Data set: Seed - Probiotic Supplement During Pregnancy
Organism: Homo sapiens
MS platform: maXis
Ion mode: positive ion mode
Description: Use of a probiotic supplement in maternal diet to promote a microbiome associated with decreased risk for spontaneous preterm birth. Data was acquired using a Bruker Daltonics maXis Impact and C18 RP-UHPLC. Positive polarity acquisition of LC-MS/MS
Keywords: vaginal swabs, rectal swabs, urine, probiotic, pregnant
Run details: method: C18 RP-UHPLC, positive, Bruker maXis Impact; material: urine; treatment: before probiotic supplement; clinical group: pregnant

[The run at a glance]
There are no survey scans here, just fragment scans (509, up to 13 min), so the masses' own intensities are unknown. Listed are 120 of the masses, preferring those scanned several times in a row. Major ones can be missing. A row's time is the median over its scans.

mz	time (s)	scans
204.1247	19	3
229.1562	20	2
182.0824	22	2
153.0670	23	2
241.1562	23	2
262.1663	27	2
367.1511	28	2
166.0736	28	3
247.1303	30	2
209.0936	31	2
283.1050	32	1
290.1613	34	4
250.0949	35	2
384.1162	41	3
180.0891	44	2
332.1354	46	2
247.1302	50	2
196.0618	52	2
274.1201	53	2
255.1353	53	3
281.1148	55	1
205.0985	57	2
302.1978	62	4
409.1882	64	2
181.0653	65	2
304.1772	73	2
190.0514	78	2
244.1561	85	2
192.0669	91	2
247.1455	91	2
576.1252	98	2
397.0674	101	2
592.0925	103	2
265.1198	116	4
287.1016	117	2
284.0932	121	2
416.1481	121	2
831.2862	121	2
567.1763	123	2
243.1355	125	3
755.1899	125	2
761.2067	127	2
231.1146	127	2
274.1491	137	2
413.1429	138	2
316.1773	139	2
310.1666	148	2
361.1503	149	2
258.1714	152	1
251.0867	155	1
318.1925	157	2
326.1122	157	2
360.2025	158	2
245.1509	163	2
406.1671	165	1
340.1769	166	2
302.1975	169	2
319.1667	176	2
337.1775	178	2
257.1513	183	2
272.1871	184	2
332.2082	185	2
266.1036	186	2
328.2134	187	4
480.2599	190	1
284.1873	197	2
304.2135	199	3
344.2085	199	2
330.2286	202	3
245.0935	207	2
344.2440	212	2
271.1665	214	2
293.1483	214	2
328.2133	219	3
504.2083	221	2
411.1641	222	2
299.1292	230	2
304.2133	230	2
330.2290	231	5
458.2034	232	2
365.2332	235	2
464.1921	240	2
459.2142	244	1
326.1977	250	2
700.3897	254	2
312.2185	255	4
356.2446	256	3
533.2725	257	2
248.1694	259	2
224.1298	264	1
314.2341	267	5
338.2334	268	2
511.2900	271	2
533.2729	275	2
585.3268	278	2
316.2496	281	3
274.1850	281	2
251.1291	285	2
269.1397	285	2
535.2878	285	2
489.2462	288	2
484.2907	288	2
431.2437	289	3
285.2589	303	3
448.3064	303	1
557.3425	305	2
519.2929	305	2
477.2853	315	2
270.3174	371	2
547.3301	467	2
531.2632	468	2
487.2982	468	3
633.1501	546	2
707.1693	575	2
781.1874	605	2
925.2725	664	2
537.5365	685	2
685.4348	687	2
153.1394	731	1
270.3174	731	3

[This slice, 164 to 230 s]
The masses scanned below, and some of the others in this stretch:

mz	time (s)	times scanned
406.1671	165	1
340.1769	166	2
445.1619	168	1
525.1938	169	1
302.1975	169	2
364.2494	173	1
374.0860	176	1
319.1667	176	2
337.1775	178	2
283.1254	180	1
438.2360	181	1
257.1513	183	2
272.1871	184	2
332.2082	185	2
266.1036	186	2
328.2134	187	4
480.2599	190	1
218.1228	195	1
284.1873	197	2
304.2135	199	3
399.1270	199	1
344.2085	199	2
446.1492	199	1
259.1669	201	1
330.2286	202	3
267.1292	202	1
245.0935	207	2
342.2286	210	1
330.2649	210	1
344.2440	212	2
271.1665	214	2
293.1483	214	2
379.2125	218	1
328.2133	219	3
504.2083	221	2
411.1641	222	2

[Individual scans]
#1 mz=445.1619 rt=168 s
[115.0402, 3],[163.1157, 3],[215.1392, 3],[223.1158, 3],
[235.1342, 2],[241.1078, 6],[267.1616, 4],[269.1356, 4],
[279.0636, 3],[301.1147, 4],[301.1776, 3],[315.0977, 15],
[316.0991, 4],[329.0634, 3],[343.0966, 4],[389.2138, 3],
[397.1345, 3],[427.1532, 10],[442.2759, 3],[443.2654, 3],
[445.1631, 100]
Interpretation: Best ion formula, uncertain: C17H30N2NaO8S+. Another ion of the same compound would help confirm this. Confidence 0.59.
Annotated peaks: 445.1631 C17H30N2NaO8S+ (precursor) | 427.1532 C17H28N2NaO7S+ loss of H2O | 267.1616 C15H23O4+ | 235.1342 C14H19O3+ | 163.1157 C8H19OS+ | 115.0402 C5H7O3+

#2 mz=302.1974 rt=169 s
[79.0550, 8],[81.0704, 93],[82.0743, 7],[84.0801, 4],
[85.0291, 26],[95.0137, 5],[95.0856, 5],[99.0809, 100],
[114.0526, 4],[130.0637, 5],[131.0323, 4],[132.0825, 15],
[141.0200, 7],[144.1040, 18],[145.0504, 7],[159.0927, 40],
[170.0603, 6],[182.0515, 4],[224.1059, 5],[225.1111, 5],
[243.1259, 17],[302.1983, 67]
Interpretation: Ion C15H28NO5+, likely [M+H]+ of C15H27NO5; structure open. Confidence 0.88.
Annotated peaks: 302.1983 C15H28NO5+ (precursor) | 243.1259 C12H19O5+ loss of C3H9N | 145.0504 C6H9O4+ | 144.1040 C7H14NO2+ | 141.0200 C6H5O4+ | 132.0825 C9H10N+ | 99.0809 C6H11O+ | 95.0856 C7H11+ | 95.0137 C5H3O2+ | 85.0291 C4H5O2+ | 84.0801 C5H10N+ | 81.0704 C6H9+ | 79.0550 C6H7+
Candidates for C15H27NO5 [M+H]+, with the chance of each: CC1CCCC(CC(=O)OC(CC(=O)[O-])C[N+](C)(C)C)O1 (in silico), p=0.12 | CCC1CCC(CC(=O)OC(CC(=O)[O-])C[N+](C)(C)C)O1 (in silico), p=0.03 | other, p=0.85

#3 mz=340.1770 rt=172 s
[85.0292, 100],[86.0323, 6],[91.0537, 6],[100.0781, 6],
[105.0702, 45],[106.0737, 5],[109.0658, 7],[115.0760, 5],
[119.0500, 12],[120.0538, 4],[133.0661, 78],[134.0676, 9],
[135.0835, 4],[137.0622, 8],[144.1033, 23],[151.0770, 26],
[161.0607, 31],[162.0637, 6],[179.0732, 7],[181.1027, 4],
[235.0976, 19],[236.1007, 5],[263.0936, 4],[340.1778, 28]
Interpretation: A weak lead: CAR 10:4;O2, C17H25NO6, [M+H]+. Confidence 0.52.
Annotated peaks: 340.1778 C17H26NO6+ (precursor) | 263.0936 C14H15O5+ | 235.0976 C13H15O4+ | 181.1027 C14H13+ | 161.0607 C10H9O2+ | 151.0770 C9H11O2+ | 144.1033 C7H14NO2+ | 133.0661 C9H9O+ | 119.0500 C8H7O+ | 115.0760 C6H11O2+ | 109.0658 C7H9O+ | 105.0702 C8H9+ | 91.0537 C7H7+ | 85.0292 C4H5O2+

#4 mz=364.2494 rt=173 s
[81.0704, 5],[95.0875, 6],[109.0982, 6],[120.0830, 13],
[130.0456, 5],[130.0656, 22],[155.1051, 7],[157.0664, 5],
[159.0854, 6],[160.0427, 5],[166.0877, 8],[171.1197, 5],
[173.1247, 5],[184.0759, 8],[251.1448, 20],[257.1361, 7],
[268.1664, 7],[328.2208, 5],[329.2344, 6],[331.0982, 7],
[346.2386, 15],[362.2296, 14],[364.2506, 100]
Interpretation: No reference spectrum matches. Formula: undetermined. Mass differences fit H2O to 346.2386. Low-mass fragments fit 130.0656 C9H8N+, 81.0704 C6H9+. Often a marker: 130.0656 (indole methylene); isomers are possible.

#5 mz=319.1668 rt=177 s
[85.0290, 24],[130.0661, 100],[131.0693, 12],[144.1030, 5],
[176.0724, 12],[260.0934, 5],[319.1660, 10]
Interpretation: [M+H]+ of C17H22N2O4; best candidate, uncertain: C[N+](C)(C)CC(CC(=O)[O-])OC(=O)Cc1c[nH]c2ccccc12. Confidence 0.64.
Annotated peaks: 319.1660 C17H23N2O4+ (precursor) | 260.0934 C14H14NO4+ loss of C3H9N | 176.0724 C10H10NO2+ | 144.1030 C7H14NO2+ | 130.0661 C9H8N+ | 85.0290 C4H5O2+
Candidates for C17H22N2O4 [M+H]+, with the chance of each: C[N+](C)(C)CC(CC(=O)[O-])OC(=O)Cc1c[nH]c2ccccc12, p=0.64 | other, p=0.36

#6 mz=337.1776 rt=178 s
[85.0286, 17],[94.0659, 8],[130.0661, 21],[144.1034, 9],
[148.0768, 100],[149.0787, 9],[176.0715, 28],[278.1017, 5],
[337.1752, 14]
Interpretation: Best ion formula, uncertain: C17H25N2O5+. Confidence 0.66.
Annotated peaks: 337.1752 C17H25N2O5+ (precursor) | 278.1017 C14H16NO5+ loss of C3H9N | 176.0715 C10H10NO2+ | 148.0768 C9H10NO+ | 144.1034 C7H14NO2+ | 130.0661 C9H8N+ | 94.0659 C6H8N+ | 85.0286 C4H5O2+
Candidates for C17H24N2O5 [M+H]+, with the chance of each: C[N+](C)(C)CC(CC(=O)[O-])OC(=O)CCC(=O)Nc1ccccc1 (in silico), p=0.14 | other, p=0.86

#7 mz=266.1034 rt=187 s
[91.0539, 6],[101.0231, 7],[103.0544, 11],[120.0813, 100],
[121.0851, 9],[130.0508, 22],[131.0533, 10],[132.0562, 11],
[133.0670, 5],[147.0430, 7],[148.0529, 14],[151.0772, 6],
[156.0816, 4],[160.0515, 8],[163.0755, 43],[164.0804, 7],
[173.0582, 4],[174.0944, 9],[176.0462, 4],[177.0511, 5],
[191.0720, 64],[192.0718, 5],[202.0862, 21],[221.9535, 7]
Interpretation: [M+H]+ of C13H15NO5, probably N-succinyl-phenylalanine, O=C(O)CCC(=O)NC(Cc1ccccc1)C(=O)O. Confidence 0.70.
Annotated peaks: 202.0862 C12H12NO2+ loss of CH2O2 + H2O | 191.0720 C11H11O3+ loss of C2H5NO2 | 163.0755 C10H11O2+ | 156.0816 C11H10N+ | 151.0772 C9H11O2+ (*C(Cc1ccccc1)C(=O)O) | 130.0508 C5H8NO3+ | 120.0813 C8H10N+ phenylalanine immonium | 103.0544 C8H7+ | 101.0231 C4H5O3+ (*C(=O)CCC(=O)O) | 91.0539 C7H7+ benzyl/tropylium
Candidates for C13H15NO5 [M+H]+, with the chance of each: N-succinyl-phenylalanine, O=C(O)CCC(=O)NC(Cc1ccccc1)C(=O)O, p=0.70 | other, p=0.30

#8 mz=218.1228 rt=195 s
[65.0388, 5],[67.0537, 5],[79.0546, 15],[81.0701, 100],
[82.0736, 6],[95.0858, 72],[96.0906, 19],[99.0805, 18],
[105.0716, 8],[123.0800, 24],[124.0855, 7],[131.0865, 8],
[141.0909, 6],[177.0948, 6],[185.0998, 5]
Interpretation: Best ion formula, uncertain: C10H20NO2S+. Confidence 0.68.
Annotated peaks: 177.0948 C8H17O2S+ loss of C2H3N | 141.0909 C8H13O2+ loss of C2H7NS | 131.0865 C10H11+ | 123.0800 C8H11O+ | 105.0716 C8H9+ | 99.0805 C6H11O+ | 95.0858 C7H11+ | 81.0701 C6H9+ | 79.0546 C6H7+ | 67.0537 C5H7+ | 65.0388 C5H5+

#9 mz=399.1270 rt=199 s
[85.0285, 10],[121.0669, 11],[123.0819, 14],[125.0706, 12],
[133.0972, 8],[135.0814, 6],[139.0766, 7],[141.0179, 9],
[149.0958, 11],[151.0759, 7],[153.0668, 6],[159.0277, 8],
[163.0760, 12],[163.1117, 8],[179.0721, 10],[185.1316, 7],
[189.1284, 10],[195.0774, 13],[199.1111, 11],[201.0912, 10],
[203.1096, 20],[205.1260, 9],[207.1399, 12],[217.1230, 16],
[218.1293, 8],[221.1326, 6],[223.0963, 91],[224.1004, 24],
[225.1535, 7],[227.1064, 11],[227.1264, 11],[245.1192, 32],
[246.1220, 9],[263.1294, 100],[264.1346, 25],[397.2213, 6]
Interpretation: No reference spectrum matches. Formula: undetermined. Mass differences fit C6H8O6 to 223.0963. Low-mass fragments fit 133.0972 C5H13N2O2+, 123.0819 C8H11O+, 85.0285 C4H5O2+.

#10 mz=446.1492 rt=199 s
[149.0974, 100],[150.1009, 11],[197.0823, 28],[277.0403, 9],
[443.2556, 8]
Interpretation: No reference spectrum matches. Formula candidates: C21H25N3O6P+ 0.12.

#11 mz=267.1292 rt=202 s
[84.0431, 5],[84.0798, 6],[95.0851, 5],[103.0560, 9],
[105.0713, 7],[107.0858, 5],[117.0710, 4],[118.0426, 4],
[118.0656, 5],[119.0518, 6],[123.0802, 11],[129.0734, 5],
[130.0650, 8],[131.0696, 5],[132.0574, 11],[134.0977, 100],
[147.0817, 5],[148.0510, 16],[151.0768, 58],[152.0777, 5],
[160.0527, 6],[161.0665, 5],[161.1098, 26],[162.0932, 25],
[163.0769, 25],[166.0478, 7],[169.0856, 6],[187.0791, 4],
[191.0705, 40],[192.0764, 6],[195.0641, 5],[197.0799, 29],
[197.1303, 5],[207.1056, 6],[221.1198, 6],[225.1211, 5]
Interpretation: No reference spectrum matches. Formula: undetermined. Low-mass fragments fit 134.0977 C9H12N+, 105.0713 C8H9+, 103.0560 C8H7+.

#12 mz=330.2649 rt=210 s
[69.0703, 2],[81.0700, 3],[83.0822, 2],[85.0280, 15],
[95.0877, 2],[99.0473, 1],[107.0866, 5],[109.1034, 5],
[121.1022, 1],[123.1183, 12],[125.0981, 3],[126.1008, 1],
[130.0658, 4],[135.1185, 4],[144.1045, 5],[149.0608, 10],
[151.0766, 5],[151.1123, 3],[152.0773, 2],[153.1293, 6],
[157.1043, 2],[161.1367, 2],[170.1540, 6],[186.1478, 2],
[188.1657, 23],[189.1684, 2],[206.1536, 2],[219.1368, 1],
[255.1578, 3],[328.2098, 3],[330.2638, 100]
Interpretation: Best ion formula, uncertain: C18H36NO4+. Confidence 0.74.
Annotated peaks: 330.2638 C18H36NO4+ (precursor) | 188.1657 C10H22NO2+ | 170.1540 C10H20NO+ | 153.1293 C10H17O+ | 151.1123 C10H15O+ | 151.0766 C9H11O2+ | 149.0608 C9H9O2+ | 135.1185 C10H15+ | 130.0658 C9H8N+ | 125.0981 C8H13O+ | 123.1183 C9H15+ | 121.1022 C9H13+ | 107.0866 C8H11+ | 85.0280 C4H5O2+ | 81.0700 C6H9+ | 69.0703 C5H9+

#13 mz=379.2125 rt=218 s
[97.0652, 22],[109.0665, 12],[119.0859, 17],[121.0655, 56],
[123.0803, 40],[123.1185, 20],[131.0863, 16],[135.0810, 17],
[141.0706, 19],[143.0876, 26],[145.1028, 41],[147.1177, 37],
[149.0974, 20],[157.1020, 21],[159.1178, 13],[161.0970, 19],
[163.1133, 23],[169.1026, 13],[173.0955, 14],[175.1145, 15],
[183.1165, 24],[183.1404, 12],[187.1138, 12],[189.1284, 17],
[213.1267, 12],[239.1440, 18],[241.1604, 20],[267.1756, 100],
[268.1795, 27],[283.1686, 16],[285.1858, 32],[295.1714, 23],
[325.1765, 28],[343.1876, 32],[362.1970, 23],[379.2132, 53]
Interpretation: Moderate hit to 18-hydroxycortisol, CC12CCC(=O)C=C1CCC1C2C(O)CC2(CO)C1CCC2(O)C(=O)CO; C21H30O6 as [M+H]+. The formula is firmer than the structure.
Annotated peaks: 379.2132 C21H31O6+ (precursor) | 295.1714 C20H23O2+ | 285.1858 C19H25O2+ loss of C2H6O4 | 283.1686 C19H23O2+ | 267.1756 C19H23O+ | 241.1604 C17H21O+ | 189.1284 C13H17O+ | 187.1138 C13H15O+ | 183.1165 C14H15+ | 163.1133 C11H15O+ | 161.0970 C11H13O+ | 157.1020 C12H13+ | 147.1177 C11H15+ | 145.1028 C11H13+ | 143.0876 C11H11+ | 131.0863 C10H11+ | 123.0803 C8H11O+ | 121.0655 C8H9O+ | 109.0665 C7H9O+ | 97.0652 C6H9O+

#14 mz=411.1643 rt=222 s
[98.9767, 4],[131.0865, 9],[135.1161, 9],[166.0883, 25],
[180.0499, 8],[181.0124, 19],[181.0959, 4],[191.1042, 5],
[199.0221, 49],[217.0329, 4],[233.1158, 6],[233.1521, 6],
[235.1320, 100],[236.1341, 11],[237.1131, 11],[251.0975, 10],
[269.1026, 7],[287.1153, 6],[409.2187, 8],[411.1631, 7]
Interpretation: Best ion formula, uncertain: C18H28NaO9+. Confidence 0.78.
Annotated peaks: 411.1631 C18H28NaO9+ (precursor) | 287.1153 C13H19O7+ | 235.1320 C12H20NaO3+ | 233.1521 C13H22NaO2+ | 233.1158 C12H18NaO3+ | 217.0329 C6H10NaO7+ | 199.0221 C6H8NaO6+ | 191.1042 C10H16NaO2+ | 181.0124 C6H6NaO5+ | 131.0865 C10H11+

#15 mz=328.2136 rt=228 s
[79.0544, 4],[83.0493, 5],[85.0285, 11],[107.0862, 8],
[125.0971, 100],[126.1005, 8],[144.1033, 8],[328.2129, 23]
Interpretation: Best ion formula, uncertain: C17H30NO5+. Confidence 0.66.
Annotated peaks: 328.2129 C17H30NO5+ (precursor) | 144.1033 C7H14NO2+ | 125.0971 C8H13O+ | 107.0862 C8H11+ | 85.0285 C4H5O2+ | 83.0493 C5H7O+ | 79.0544 C6H7+

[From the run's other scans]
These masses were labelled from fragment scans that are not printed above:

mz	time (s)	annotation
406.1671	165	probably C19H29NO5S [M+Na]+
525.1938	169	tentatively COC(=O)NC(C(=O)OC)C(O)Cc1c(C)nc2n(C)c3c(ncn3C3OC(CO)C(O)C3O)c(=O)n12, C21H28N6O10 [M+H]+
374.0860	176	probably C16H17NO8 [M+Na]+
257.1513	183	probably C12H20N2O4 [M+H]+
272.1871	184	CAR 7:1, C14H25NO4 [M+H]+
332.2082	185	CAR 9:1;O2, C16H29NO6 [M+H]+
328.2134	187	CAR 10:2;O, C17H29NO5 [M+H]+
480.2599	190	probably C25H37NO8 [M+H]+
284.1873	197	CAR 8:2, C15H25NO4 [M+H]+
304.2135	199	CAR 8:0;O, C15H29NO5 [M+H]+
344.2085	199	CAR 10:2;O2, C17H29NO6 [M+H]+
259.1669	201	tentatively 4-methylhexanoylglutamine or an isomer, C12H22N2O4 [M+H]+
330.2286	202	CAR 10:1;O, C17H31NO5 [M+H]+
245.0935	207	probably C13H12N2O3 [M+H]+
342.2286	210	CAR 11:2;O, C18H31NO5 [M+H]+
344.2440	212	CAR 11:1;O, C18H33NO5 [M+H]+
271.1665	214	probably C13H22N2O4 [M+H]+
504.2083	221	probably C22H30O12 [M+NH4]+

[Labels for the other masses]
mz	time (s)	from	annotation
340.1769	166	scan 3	tentatively CAR 10:4;O2, C17H25NO6 [M+H]+
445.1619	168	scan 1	tentatively C17H30N2NaO8S+
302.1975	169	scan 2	probably C15H27NO5 [M+H]+
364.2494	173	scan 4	unknown
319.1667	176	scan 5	tentatively C[N+](C)(C)CC(CC(=O)[O-])OC(=O)Cc1c[nH]c2ccccc12, C17H22N2O4 [M+H]+
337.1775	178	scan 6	tentatively C17H25N2O5+
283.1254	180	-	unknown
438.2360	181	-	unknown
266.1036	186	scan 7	likely N-succinyl-phenylalanine, C13H15NO5 [M+H]+
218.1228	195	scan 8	tentatively C10H20NO2S+
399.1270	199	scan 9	unknown
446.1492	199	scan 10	unknown
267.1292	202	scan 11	unknown
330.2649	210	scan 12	tentatively C18H36NO4+
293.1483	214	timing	probably [M+Na]+ of the molecule that gives 271.1665 (C13H22N2O4)
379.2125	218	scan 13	tentatively 18-hydroxycortisol or an isomer, C21H30O6 [M+H]+
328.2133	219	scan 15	tentatively C17H30NO5+
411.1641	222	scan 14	tentatively C18H28NaO9+

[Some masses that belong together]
- At 214 s, 2 masses probably come from one molecule, C13H22N2O4: 271.1665 [M+H]+ and 293.1483 [M+Na]+.